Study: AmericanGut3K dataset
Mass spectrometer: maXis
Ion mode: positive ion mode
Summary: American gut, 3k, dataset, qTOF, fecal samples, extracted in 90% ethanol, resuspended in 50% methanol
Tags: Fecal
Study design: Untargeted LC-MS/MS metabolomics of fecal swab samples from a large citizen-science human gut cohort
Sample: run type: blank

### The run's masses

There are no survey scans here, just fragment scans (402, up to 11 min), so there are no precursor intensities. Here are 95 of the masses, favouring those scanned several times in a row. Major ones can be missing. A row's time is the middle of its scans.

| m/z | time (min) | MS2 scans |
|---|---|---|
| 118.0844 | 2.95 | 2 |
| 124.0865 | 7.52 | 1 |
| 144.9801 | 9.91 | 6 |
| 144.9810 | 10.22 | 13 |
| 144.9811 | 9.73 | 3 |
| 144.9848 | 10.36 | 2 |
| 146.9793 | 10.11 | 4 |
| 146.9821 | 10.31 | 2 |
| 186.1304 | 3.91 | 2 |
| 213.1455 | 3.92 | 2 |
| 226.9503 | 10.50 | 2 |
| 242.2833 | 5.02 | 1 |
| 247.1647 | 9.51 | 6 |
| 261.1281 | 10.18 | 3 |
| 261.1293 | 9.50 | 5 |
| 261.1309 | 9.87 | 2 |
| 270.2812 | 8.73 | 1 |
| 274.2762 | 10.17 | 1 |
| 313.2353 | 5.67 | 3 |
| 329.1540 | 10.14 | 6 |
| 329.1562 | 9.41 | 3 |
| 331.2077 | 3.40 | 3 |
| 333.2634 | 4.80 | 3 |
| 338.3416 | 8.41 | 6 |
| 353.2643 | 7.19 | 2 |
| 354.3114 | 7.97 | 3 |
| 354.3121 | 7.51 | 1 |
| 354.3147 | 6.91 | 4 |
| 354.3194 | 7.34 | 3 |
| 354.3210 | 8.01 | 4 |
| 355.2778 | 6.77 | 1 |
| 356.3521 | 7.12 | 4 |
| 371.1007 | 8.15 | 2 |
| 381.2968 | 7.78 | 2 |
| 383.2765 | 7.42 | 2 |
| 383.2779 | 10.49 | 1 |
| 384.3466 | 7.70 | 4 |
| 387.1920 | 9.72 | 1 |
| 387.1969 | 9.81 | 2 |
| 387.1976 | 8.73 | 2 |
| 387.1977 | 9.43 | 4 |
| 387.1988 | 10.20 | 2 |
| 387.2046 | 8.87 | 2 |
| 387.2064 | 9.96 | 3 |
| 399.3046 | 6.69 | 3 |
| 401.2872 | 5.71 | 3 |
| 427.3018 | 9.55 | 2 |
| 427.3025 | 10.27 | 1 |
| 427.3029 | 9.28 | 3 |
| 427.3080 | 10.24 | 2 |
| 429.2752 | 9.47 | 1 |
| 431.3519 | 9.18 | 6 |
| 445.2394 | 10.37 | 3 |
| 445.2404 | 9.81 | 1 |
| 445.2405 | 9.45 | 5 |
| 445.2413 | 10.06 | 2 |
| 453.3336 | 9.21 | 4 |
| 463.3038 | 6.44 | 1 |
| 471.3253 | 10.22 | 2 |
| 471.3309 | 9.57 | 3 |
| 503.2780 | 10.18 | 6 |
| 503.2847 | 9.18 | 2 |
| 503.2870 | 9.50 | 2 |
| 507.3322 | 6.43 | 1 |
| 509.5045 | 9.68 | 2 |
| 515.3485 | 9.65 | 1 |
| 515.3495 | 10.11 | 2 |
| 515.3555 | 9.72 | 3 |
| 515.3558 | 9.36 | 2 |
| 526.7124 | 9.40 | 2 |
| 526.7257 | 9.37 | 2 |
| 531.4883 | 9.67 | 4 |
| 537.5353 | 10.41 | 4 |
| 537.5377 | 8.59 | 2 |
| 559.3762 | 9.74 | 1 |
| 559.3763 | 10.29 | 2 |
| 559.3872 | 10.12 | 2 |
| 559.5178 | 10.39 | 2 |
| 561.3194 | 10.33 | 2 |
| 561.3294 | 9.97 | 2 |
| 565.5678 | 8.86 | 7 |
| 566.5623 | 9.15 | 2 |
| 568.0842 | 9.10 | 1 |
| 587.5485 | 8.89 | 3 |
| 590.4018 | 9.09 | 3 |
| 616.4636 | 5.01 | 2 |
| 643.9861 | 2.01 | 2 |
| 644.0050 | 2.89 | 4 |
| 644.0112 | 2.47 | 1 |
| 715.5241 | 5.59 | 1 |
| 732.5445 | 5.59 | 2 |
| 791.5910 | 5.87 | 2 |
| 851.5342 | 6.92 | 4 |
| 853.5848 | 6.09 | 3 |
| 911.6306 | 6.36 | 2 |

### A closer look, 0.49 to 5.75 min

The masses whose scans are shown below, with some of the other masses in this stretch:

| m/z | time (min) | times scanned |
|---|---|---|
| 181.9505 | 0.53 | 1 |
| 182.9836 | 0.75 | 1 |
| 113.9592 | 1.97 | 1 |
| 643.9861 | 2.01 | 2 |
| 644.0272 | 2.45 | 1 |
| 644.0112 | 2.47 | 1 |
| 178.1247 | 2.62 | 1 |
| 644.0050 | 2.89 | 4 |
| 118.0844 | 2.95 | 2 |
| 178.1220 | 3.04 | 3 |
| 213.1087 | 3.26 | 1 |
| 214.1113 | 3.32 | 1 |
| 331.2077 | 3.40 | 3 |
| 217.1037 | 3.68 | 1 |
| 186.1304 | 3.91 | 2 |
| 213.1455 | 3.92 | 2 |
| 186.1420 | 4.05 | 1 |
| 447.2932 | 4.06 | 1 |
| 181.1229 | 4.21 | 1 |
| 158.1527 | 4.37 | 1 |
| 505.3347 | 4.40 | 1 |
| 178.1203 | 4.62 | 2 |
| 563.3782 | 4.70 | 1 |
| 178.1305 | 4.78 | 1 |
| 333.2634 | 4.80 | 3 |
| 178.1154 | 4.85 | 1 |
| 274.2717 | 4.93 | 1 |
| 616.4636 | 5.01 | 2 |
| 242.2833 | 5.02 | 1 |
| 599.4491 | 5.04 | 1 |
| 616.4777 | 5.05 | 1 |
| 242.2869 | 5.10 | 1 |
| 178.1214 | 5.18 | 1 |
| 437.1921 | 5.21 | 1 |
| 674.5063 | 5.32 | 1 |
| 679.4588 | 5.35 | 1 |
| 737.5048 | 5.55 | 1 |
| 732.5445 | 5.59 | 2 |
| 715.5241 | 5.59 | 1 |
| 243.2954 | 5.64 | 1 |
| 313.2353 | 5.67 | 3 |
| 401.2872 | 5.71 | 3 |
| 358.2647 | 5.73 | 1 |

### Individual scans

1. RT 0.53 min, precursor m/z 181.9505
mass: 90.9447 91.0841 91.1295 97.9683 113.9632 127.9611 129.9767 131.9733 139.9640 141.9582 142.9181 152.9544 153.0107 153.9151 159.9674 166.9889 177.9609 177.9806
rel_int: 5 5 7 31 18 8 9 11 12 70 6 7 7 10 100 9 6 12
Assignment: Likely inorganic or metal-containing ion.

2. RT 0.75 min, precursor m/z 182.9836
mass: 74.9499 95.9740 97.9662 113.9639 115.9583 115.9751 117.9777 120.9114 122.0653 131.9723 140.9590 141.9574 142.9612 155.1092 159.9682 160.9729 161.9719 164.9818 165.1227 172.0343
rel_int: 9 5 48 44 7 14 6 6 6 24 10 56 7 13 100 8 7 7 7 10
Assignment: Likely inorganic or metal-containing ion.

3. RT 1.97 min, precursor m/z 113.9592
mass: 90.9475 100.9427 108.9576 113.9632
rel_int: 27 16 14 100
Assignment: Likely inorganic or metal-containing ion.

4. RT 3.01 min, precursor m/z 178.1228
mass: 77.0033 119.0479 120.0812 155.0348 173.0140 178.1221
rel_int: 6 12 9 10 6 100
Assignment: Likely formula C11H15NO ([M+H]+, ion C11H16NO+).

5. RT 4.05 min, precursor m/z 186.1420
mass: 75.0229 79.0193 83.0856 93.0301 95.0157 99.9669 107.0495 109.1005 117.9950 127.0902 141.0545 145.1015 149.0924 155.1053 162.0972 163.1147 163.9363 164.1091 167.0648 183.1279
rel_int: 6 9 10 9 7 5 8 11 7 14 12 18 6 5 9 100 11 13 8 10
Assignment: Fragments with one fitting formula: 145.1015 C11H13+. No confident formula. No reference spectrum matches.

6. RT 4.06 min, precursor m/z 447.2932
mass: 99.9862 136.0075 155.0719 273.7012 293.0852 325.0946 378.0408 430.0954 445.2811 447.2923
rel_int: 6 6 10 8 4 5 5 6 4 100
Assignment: Tentative composition C21H44NaO8+. This ion alone may not settle the call.

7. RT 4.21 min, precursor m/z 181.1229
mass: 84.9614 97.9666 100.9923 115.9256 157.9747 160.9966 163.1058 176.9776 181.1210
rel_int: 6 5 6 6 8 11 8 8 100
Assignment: Tentative composition C11H17O2+. This scan alone may not settle the call.

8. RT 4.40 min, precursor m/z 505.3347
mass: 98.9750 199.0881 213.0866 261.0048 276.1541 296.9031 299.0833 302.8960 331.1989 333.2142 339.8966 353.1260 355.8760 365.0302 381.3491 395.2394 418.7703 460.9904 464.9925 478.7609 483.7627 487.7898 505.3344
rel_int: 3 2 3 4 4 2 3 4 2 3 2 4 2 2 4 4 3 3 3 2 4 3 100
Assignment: Tentative composition C26H49O9+. This scan alone may not settle the call.

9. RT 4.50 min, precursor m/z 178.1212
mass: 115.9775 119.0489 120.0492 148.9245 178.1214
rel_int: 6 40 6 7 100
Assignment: Tentative composition C9H17NNaO+. This scan alone may not settle the call.

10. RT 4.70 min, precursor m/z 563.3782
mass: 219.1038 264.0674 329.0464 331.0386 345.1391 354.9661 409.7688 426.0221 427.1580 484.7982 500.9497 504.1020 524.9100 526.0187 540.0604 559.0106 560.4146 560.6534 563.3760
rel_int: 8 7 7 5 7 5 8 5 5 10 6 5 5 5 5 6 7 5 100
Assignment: Tentative composition C27H56NaO10+. This ion alone may not settle the call.

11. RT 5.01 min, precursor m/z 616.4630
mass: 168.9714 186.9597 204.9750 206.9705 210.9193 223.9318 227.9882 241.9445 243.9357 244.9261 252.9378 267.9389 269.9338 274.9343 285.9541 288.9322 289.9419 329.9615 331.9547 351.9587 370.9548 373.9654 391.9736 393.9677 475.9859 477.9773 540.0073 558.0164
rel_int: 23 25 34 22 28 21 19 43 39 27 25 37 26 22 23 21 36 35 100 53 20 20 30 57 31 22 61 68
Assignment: Tentative composition C30H66NO11+. This scan alone may not settle the call. Much of the strong signal is not assigned to this ion.

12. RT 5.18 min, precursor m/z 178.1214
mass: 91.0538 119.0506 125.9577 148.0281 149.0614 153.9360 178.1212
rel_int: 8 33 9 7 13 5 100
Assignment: The ion is C11H16NO+. This scan alone may not settle the call.

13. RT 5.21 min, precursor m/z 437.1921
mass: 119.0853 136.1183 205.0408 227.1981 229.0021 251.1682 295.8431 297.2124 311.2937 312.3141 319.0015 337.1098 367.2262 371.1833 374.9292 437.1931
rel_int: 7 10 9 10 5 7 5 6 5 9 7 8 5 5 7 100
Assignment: Tentative composition C24H30NaO6+. This scan alone may not settle the call.

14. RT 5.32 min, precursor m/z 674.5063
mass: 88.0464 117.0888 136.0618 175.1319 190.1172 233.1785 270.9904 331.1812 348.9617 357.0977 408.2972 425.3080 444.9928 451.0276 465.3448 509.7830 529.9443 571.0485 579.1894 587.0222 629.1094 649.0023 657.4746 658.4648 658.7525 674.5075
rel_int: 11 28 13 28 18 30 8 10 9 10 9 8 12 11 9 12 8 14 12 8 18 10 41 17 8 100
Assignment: The ion is C33H72NO12+. This scan alone may not settle the call.

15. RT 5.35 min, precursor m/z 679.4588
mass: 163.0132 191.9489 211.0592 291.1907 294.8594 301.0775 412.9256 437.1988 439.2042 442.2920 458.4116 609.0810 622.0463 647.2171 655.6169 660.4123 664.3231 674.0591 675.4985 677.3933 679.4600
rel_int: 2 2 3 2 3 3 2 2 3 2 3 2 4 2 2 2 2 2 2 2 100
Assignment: Tentative composition C33H68NaO12+. This ion alone may not settle the call.

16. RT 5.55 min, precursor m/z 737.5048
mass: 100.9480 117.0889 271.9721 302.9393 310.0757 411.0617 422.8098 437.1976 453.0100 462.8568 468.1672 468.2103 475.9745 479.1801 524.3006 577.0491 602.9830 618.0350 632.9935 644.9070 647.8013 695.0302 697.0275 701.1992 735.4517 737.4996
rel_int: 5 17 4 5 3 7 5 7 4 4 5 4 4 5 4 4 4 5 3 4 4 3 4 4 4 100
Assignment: Tentative composition C36H74NaO13+. This ion alone may not settle the call.

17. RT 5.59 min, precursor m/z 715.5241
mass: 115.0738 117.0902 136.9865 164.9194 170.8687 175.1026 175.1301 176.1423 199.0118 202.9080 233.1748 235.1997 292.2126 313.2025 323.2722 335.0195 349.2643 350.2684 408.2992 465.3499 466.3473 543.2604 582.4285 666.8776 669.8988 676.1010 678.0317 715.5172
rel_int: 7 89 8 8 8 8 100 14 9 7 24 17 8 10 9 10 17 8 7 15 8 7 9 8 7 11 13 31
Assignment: The ion is C36H75O13+. This scan alone may not settle the call.

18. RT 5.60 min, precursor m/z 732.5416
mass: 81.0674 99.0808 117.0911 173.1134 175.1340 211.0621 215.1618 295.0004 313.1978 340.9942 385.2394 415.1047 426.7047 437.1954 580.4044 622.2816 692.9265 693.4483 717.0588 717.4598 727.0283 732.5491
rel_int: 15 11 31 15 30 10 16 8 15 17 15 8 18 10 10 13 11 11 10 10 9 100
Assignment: Tentative composition C36H78NO13+. This scan alone may not settle the call.

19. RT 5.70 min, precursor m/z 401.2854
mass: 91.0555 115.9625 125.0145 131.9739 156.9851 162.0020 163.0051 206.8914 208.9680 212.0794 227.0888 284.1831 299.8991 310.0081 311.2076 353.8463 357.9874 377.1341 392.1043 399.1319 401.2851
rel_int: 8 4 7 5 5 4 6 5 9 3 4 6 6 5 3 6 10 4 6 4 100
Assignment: Tentative composition C20H42NaO6+. This ion alone may not settle the call.

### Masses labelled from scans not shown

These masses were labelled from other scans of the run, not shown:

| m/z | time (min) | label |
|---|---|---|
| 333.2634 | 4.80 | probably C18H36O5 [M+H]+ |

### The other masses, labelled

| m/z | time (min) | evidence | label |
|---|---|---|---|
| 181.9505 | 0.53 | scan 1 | probably an inorganic or metal-containing ion |
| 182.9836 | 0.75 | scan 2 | probably an inorganic or metal-containing ion |
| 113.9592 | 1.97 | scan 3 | probably an inorganic or metal-containing ion |
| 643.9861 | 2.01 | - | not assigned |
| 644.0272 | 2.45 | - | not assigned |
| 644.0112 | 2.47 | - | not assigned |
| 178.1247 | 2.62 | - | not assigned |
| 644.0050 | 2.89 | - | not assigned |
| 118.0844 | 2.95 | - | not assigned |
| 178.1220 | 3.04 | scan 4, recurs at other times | probably C11H15NO [M+H]+ (perhaps background, or a peak's tail) |
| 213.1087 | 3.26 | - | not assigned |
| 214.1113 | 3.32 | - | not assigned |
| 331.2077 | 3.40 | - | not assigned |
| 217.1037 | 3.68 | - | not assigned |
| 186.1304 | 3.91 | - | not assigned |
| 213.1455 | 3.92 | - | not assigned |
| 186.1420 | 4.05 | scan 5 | not assigned |
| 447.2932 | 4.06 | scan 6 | tentatively C21H44NaO8+ |
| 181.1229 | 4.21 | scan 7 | tentatively C11H17O2+ |
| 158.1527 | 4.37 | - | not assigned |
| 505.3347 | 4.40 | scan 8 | tentatively C26H49O9+ |
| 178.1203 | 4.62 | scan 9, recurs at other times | tentatively C9H17NNaO+ (perhaps background, or a peak's tail) |
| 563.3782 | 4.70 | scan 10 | tentatively C27H56NaO10+ |
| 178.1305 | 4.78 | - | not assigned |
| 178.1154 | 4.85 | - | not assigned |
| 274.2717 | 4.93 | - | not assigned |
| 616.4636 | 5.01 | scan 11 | tentatively C30H66NO11+ (the spectrum may be mixed) |
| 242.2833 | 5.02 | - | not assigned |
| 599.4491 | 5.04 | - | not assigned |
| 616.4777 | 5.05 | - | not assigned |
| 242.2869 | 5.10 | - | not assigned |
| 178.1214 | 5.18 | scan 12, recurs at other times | probably C11H16NO+ (perhaps background, or a peak's tail) |
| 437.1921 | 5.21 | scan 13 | tentatively C24H30NaO6+ |
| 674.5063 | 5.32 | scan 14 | probably C33H72NO12+ |
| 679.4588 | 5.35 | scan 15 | tentatively C33H68NaO12+ |
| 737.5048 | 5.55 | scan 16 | tentatively C36H74NaO13+ |
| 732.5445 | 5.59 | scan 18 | tentatively C36H78NO13+ |
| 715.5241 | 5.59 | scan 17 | probably C36H75O13+ |
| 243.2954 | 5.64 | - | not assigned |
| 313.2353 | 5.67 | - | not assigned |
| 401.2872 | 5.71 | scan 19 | tentatively C20H42NaO6+ |
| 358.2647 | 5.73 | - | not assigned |